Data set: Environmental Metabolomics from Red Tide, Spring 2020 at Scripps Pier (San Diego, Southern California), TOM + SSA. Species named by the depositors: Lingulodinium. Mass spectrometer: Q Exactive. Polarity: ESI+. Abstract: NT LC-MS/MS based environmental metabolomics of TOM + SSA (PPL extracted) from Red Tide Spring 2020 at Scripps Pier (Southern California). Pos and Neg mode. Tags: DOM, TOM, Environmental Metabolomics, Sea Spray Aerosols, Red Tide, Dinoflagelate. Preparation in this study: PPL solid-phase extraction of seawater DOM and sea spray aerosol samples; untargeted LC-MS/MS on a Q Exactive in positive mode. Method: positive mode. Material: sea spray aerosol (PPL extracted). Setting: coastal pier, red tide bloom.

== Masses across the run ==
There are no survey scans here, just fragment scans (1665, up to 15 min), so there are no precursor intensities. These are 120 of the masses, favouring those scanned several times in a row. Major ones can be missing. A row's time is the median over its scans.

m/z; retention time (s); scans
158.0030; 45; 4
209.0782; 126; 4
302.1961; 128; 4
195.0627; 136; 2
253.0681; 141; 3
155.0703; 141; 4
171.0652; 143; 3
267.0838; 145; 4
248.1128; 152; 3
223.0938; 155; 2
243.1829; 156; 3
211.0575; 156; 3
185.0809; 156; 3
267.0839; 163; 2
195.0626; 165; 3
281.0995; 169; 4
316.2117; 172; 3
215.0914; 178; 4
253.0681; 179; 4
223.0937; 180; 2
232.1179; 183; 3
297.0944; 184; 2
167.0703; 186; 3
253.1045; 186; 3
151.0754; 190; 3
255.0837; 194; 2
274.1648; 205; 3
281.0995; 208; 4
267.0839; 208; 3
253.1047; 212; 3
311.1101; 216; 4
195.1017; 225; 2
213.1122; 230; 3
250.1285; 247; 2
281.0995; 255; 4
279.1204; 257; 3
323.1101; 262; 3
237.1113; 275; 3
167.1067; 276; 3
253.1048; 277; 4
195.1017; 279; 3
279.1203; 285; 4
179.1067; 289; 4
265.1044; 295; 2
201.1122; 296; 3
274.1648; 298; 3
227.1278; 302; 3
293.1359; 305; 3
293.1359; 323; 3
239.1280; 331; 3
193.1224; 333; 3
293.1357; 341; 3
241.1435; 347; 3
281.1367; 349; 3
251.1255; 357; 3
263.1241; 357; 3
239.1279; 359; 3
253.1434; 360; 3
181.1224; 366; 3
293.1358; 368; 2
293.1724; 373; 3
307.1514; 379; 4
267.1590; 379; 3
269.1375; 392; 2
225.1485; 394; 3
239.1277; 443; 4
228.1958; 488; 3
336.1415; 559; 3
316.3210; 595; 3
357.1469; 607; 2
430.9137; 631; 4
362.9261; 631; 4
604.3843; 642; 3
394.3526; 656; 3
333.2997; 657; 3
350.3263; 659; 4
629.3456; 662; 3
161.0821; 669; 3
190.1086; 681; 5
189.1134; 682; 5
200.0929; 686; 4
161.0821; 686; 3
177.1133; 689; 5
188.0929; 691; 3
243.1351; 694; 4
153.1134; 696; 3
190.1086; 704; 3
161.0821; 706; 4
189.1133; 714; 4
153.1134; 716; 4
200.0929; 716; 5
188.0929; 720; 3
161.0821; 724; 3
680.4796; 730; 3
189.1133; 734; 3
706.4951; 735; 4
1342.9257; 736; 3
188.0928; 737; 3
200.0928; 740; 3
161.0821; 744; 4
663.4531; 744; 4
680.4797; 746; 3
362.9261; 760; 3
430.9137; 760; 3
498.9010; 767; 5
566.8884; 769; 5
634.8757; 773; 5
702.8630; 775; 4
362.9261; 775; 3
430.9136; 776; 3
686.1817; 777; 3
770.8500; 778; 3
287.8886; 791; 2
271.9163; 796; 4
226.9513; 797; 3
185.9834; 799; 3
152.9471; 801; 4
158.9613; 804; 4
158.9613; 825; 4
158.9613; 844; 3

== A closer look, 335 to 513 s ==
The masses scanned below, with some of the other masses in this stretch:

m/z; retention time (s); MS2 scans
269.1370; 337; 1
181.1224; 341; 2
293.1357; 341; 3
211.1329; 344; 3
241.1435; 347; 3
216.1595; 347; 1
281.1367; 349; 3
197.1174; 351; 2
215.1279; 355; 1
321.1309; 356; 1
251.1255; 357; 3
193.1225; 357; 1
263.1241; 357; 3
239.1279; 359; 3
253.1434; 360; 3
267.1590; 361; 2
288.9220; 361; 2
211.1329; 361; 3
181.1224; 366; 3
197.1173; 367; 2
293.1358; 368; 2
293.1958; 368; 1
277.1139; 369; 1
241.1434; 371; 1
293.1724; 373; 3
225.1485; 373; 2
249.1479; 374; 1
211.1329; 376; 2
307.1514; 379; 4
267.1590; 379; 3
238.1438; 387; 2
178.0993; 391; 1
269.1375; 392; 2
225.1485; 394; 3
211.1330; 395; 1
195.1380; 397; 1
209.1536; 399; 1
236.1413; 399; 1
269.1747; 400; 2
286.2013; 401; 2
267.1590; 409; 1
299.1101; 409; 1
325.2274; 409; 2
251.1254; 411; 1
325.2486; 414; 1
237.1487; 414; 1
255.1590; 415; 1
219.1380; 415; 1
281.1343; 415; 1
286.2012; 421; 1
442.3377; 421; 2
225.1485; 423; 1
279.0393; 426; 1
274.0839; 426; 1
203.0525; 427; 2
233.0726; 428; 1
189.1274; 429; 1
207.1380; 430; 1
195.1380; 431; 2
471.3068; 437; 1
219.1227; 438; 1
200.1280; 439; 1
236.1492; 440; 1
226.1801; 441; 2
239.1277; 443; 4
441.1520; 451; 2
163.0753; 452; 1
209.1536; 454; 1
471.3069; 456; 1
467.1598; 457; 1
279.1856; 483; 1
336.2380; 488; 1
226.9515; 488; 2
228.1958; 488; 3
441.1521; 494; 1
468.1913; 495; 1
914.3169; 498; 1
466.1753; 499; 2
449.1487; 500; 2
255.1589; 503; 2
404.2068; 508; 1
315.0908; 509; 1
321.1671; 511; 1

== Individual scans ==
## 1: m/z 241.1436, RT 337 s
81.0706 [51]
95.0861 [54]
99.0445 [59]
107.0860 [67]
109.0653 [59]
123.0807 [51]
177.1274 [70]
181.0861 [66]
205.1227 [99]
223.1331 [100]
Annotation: Fragment formulas: 223.1331 C13H19O3+, 205.1227 C13H17O2+, 177.1274 C12H17O+, 107.0860 C8H11+. Likely formula C13H20O4 ([M+H]+, ion C13H21O4+).

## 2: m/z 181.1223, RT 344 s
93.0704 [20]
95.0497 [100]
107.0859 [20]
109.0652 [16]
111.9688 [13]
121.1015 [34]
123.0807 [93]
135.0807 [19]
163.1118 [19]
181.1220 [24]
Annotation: Assigned ions: 123.0807 C8H11O+, 95.0497 C6H7O+. Ion formula C11H17O2+; adduct and structure open.

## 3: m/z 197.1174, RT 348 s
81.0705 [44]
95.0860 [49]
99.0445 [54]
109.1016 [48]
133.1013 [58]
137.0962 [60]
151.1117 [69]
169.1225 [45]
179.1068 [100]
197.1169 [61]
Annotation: Fragment formulas: 179.1068 C11H15O2+, 151.1117 C10H15O+, 137.0962 C9H13O+. Ion formula C11H17O3+; adduct and structure open.
Candidates for C11H16O3 [M+H]+, with the chance of each:
Loliolide, CC1(C)CC(O)CC2(C)OC(=O)C=C12 0.23
not listed 0.77

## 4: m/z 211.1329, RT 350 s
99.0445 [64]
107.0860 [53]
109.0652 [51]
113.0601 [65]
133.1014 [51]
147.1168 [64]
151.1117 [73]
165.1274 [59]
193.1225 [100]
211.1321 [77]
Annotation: Peaks explained: 193.1225 C12H17O2+, 165.1274 C11H17O+, 151.1117 C10H15O+, 147.1168 C11H15+, 113.0601 C6H9O2+, 99.0445 C5H7O2+. Likely formula C12H18O3 ([M+H]+, ion C12H19O3+).

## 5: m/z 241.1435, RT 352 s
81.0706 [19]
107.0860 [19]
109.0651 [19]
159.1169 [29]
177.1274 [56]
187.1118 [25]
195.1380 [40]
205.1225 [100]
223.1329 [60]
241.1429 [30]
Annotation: Peaks explained: 223.1329 C13H19O3+, 205.1225 C13H17O2+. Ion formula C13H21O4+; adduct and structure open.

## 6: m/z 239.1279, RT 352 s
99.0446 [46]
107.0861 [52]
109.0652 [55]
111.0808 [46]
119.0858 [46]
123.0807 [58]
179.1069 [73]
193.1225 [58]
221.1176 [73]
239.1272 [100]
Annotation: Peaks explained: 221.1176 C13H17O3+, 193.1225 C12H17O2+, 179.1069 C11H15O2+. Ion formula C13H19O4+; adduct and structure open.

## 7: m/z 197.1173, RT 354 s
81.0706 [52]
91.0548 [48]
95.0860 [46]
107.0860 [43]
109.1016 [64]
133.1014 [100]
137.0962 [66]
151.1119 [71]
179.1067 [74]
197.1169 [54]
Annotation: Fragment formulas: 179.1067 C11H15O2+, 151.1119 C10H15O+, 137.0962 C9H13O+, 133.1014 C10H13+, 109.1016 C8H13+, 81.0706 C6H9+. Ion formula C11H17O3+; adduct and structure open.

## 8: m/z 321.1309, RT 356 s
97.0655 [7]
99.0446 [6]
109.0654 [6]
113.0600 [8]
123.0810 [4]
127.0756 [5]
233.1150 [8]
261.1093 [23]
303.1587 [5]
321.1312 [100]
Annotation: Peaks explained: 233.1150 C12H18NaO3+, 113.0600 C6H9O2+, 109.0654 C7H9O+, 97.0655 C6H9O+. Likely formula C15H22O6 ([M+Na]+, ion C15H22NaO6+).

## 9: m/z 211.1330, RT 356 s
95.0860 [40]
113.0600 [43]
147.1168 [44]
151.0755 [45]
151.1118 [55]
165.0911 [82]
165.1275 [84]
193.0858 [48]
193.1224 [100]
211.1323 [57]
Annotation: Peaks explained: 193.1224 C12H17O2+, 165.1275 C11H17O+, 165.0911 C10H13O2+. Likely formula C12H18O3 ([M+H]+, ion C12H19O3+).

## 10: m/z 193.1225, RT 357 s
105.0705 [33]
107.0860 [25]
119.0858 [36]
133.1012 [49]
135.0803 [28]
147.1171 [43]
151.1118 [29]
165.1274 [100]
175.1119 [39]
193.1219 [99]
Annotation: Ion formula C12H17O2+; adduct and structure open.

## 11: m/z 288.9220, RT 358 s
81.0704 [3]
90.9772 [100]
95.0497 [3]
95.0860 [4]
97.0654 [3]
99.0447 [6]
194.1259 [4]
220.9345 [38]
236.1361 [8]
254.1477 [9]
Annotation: Reads as inorganic or metal-containing ion. This scan alone may not settle the call.

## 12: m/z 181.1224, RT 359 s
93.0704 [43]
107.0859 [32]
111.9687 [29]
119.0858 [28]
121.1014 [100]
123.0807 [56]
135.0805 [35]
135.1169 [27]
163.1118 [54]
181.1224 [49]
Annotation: Fragment formulas: 123.0807 C8H11O+, 121.1014 C9H13+. Ion formula C11H17O2+; adduct and structure open.

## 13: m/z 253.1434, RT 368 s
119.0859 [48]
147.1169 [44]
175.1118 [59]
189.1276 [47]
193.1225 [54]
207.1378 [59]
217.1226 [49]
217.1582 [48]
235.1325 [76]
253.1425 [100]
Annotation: Losses from the precursor: H2O to 235.1325, 2 H2O to 217.1226, CH2O2 to 207.1378, C2H4O2 to 193.1225. Fragments with one fitting formula: 147.1169 C11H15+, 119.0859 C9H11+. No formula scored well. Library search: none.

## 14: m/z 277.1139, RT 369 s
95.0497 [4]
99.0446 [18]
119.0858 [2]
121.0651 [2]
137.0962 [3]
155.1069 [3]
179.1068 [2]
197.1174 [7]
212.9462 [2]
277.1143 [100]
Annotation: No formula scored well. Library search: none.

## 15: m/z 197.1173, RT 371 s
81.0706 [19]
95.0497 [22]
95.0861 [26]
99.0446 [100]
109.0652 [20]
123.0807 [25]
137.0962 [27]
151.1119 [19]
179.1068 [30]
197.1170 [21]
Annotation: Assigned ions: 179.1068 C11H15O2+, 137.0962 C9H13O+, 123.0807 C8H11O+, 99.0446 C5H7O2+, 95.0861 C7H11+, 95.0497 C6H7O+. Ion formula C11H17O3+; adduct and structure open.

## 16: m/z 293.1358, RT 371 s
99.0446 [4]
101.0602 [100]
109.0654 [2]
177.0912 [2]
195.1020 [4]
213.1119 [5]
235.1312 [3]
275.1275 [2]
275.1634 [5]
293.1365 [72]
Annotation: Ion formula C14H22NaO5+; adduct and structure open. Another ion of the same compound would help confirm this.

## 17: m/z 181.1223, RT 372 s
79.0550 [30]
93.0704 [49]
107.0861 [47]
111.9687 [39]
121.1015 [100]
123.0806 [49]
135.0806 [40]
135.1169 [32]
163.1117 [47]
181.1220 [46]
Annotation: Fragments: 121.1015 C9H13+, 93.0704 C7H9+. Ion formula C11H17O2+; adduct and structure open.

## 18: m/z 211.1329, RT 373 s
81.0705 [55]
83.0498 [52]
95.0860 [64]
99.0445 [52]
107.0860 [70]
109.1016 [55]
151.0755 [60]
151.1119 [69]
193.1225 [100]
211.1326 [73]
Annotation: Likely formula C12H18O3 ([M+H]+, ion C12H19O3+).

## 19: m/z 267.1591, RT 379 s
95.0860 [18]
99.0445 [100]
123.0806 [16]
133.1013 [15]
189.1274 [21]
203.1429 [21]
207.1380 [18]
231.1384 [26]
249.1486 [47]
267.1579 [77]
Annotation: Peaks explained: 249.1486 C15H21O3+, 231.1384 C15H19O2+, 99.0445 C5H7O2+. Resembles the [M+H-H2O]+ spectrum of artemisinin (CC1CCC2C(C)C(=O)OC3OC4(C)CCC1C32OO4, m/z 265.1434); the precursor differs by +H2. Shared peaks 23, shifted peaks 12. That gives C15H23O4+. The scaffold is a hypothesis.

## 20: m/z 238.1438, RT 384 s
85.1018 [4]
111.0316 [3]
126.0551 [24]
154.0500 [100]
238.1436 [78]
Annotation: Fragments: 154.0500 C7H8NO3+, 126.0551 C6H8NO2+, 85.1018 C6H13+. Likely formula C13H19NO3 ([M+H]+, ion C13H20NO3+).

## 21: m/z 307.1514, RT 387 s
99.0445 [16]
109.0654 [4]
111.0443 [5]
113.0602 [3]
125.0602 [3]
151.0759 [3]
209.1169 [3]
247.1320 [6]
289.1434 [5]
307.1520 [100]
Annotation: Fragments: 247.1320 C13H20NaO3+, 111.0443 C6H7O2+, 109.0654 C7H9O+, 99.0445 C5H7O2+. Likely formula C15H24O5 ([M+Na]+, ion C15H24NaO5+).
Candidates for C15H24O5 [M+Na]+, with the chance of each:
CC1CCC2C(C)C(O)OC3OCC4(C)CC1C32OO4 0.19
CCC1C(O)OC2OC3CCC4C(C)CCC1C24OO3 0.09
CC1COC2OC3(C)CC(O)C4C(C)CCC1C24OO3 0.09
Dihydroartemisinin, CC1CCC2C(C)C(O)OC3OC4(C)CCC1C32OO4 0.06
not listed 0.57

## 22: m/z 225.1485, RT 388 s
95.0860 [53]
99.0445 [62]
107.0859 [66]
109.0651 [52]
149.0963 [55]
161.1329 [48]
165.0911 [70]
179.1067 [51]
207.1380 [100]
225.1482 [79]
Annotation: Peaks explained: 207.1380 C13H19O2+, 165.0911 C10H13O2+, 107.0859 C8H11+, 99.0445 C5H7O2+. Likely formula C13H20O3 ([M+H]+, ion C13H21O3+).

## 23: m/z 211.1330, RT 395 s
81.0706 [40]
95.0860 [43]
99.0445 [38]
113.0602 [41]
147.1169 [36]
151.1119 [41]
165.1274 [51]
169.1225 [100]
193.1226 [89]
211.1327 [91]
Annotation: Peaks explained: 193.1226 C12H17O2+, 169.1225 C10H17O2+, 165.1274 C11H17O+. Likely formula C12H18O3 ([M+H]+, ion C12H19O3+).

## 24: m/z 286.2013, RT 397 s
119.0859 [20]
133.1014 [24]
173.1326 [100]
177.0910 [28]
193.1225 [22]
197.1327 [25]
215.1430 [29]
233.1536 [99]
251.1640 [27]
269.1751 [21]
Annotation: Assigned product ions: 251.1640 C15H23O3+, 233.1536 C15H21O2+, 215.1430 C15H19O+, 173.1326 C13H17+. Ion formula C15H28NO4+; adduct and structure open.

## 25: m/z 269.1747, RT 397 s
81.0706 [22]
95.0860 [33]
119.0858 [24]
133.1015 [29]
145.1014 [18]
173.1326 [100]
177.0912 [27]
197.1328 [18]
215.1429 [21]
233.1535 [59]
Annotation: Fragment formulas: 233.1535 C15H21O2+, 173.1326 C13H17+. Ion formula C15H25O4+; adduct and structure open.

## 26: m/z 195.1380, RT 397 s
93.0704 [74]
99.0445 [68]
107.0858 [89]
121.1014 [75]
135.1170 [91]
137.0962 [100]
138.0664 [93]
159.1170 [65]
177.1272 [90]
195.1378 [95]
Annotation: Assigned product ions: 137.0962 C9H13O+, 135.1170 C10H15+. Ion formula C12H19O2+; adduct and structure open.

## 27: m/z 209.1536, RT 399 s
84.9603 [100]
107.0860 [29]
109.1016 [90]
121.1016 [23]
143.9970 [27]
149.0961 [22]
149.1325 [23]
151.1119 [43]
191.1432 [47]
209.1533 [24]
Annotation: Losses from the precursor: H2O to 191.1432, C2H4O2 to 149.1325. Peaks explained: 191.1432 C13H19O+, 109.1016 C8H13+. Ion formula C13H21O2+; adduct and structure open.

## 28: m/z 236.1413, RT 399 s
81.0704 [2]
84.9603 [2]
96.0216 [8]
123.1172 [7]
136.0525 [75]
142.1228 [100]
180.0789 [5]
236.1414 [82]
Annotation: Fragments with one fitting formula: 142.1228 C8H16NO+, 123.1172 C9H15+. No formula scored well. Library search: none.

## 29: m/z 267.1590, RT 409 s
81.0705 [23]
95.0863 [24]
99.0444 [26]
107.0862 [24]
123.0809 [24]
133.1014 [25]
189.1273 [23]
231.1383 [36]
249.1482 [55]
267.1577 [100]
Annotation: Losses from the precursor: H2O to 249.1482, 2 H2O to 231.1383. Fragments with one fitting formula: 133.1014 C10H13+, 123.0809 C8H11O+, 107.0862 C8H11+, 99.0444 C5H7O2+, 95.0863 C7H11+. No formula scored well. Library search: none.

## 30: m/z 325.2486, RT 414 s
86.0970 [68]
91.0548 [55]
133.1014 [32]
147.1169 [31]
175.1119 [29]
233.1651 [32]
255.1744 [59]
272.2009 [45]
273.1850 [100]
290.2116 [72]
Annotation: Losses from the precursor: H2O + NH3 to 290.2116. Formula candidates: C18H33N2O3+ 0.81. The first would be C18H32N2O3 as [M+H]+. Under C18H33N2O3+: fragment formulas: 290.2116 C18H28NO2+, 86.0970 C5H12N+. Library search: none.

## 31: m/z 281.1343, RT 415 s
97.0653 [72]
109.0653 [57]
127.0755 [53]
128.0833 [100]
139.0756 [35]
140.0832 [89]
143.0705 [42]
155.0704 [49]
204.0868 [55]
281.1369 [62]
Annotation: Formula candidates: C10H21N2O7+ 0.55. Under C10H21N2O7+: peaks explained: 204.0868 C8H14NO5+, 155.0704 C8H11O3+, 143.0705 C7H11O3+, 127.0755 C7H11O2+, 109.0653 C7H9O+, 97.0653 C6H9O+. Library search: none.

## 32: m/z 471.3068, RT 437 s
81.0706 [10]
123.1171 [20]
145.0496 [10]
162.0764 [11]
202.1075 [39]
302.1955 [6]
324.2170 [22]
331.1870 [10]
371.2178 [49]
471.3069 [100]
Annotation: Fragments: 371.2178 C18H31N2O6+, 202.1075 C9H16NO4+. Best ion formula, uncertain: C24H43N2O7+.

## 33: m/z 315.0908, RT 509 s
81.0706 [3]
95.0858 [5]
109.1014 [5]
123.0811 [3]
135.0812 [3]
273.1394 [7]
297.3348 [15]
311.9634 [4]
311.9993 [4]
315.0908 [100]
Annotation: Best ion formula, uncertain: C19H17NaOP+. Another ion of the same compound would help confirm this.

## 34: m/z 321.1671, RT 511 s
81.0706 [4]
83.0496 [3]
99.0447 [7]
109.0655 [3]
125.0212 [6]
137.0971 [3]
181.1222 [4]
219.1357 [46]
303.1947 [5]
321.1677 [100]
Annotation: Peaks explained: 219.1357 C12H20NaO2+, 125.0212 C4H6NaO3+, 99.0447 C5H7O2+. Best ion formula, uncertain: C16H26NaO5+.

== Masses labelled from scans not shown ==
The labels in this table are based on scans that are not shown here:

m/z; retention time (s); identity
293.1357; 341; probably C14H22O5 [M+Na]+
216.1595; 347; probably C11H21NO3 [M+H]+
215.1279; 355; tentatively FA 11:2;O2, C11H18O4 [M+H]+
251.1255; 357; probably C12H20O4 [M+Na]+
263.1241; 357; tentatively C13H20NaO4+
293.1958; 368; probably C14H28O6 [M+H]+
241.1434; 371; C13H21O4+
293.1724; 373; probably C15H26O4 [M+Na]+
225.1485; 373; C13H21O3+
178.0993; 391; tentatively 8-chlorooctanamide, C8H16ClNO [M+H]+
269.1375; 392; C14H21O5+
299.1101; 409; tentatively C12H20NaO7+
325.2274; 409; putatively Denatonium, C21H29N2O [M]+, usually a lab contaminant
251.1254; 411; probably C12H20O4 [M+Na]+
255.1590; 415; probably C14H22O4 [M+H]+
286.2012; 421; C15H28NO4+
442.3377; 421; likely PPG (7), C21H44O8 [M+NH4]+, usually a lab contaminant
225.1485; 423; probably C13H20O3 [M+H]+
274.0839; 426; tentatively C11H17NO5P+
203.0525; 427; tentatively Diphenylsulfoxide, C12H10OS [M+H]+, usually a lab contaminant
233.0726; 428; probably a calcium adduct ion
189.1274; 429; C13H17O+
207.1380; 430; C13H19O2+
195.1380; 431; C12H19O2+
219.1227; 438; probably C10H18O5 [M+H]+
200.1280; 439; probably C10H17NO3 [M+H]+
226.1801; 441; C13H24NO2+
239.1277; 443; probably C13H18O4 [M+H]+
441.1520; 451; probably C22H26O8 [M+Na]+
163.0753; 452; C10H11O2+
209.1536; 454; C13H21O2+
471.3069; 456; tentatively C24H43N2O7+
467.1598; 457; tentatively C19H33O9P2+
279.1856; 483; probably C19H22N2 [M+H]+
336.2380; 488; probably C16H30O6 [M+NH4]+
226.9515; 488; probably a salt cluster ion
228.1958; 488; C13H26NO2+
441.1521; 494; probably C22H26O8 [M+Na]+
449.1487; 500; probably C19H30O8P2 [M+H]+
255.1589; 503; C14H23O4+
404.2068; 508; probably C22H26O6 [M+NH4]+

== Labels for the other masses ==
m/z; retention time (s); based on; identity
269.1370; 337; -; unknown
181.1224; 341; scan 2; C11H17O2+
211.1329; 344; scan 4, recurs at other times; probably C12H18O3 [M+H]+ (perhaps background, or a peak's tail)
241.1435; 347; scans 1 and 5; probably C13H20O4 [M+H]+
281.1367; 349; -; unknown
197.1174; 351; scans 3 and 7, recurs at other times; C11H17O3+ (perhaps background, or a peak's tail)
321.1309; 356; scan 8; probably C15H22O6 [M+Na]+
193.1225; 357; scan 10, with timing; probably [M+H-2H2O]+ of the molecule that gives 251.1255 (C12H20O4)
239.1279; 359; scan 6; C13H19O4+
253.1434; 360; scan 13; unknown
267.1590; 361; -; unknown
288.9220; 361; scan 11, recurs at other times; probably an inorganic or metal-containing ion (perhaps background, or a peak's tail)
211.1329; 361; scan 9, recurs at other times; probably C12H18O3 [M+H]+ (perhaps background, or a peak's tail)
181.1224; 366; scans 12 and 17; C11H17O2+
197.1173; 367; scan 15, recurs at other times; C11H17O3+ (perhaps background, or a peak's tail)
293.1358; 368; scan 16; probably C14H22NaO5+
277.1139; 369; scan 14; unknown
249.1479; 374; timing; probably [M+H-2H2O]+ of the molecule that gives 307.1514 (C15H24O5)
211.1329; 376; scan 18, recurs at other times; probably C12H18O3 [M+H]+ (perhaps background, or a peak's tail)
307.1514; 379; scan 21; probably C15H24O5 [M+Na]+
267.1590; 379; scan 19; C15H23O4+
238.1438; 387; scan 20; probably C13H19NO3 [M+H]+
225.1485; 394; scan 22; probably C13H20O3 [M+H]+
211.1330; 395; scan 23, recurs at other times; probably C12H18O3 [M+H]+ (perhaps background, or a peak's tail)
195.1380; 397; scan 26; C12H19O2+
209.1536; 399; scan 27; C13H21O2+
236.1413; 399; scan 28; unknown
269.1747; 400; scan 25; C15H25O4+
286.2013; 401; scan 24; C15H28NO4+
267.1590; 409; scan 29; unknown
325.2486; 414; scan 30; unknown
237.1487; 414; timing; probably [M+H-H2O]+ of the molecule that gives 255.1590 (C14H22O4)
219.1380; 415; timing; probably [M+H-2H2O]+ of the molecule that gives 255.1590 (C14H22O4)
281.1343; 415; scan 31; unknown
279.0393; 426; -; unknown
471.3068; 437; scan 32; tentatively C24H43N2O7+
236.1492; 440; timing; probably [M+NH4]+ of the molecule that gives 219.1227 (C10H18O5)
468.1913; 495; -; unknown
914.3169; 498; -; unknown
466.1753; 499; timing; probably [M+NH4]+ of the molecule that gives 449.1487 (C19H30O8P2)
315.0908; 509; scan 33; tentatively C19H17NaOP+
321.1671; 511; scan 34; tentatively C16H26NaO5+

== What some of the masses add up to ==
- At 357 s, 2 masses probably come from one molecule, C12H20O4: 251.1255 [M+Na]+ and 193.1225 [M+H-2H2O]+.
- At 379 s, 2 masses probably come from one molecule, C15H24O5: 307.1514 [M+Na]+ and 249.1479 [M+H-2H2O]+.
- At 415 s, 3 masses probably come from one molecule, C14H22O4: 255.1590 [M+H]+, 237.1487 [M+H-H2O]+ and 219.1380 [M+H-2H2O]+.
- At 438 s, 2 masses probably come from one molecule, C10H18O5: 219.1227 [M+H]+ and 236.1492 [M+NH4]+.
- At 500 s, 2 masses probably come from one molecule, C19H30O8P2: 449.1487 [M+H]+ and 466.1753 [M+NH4]+.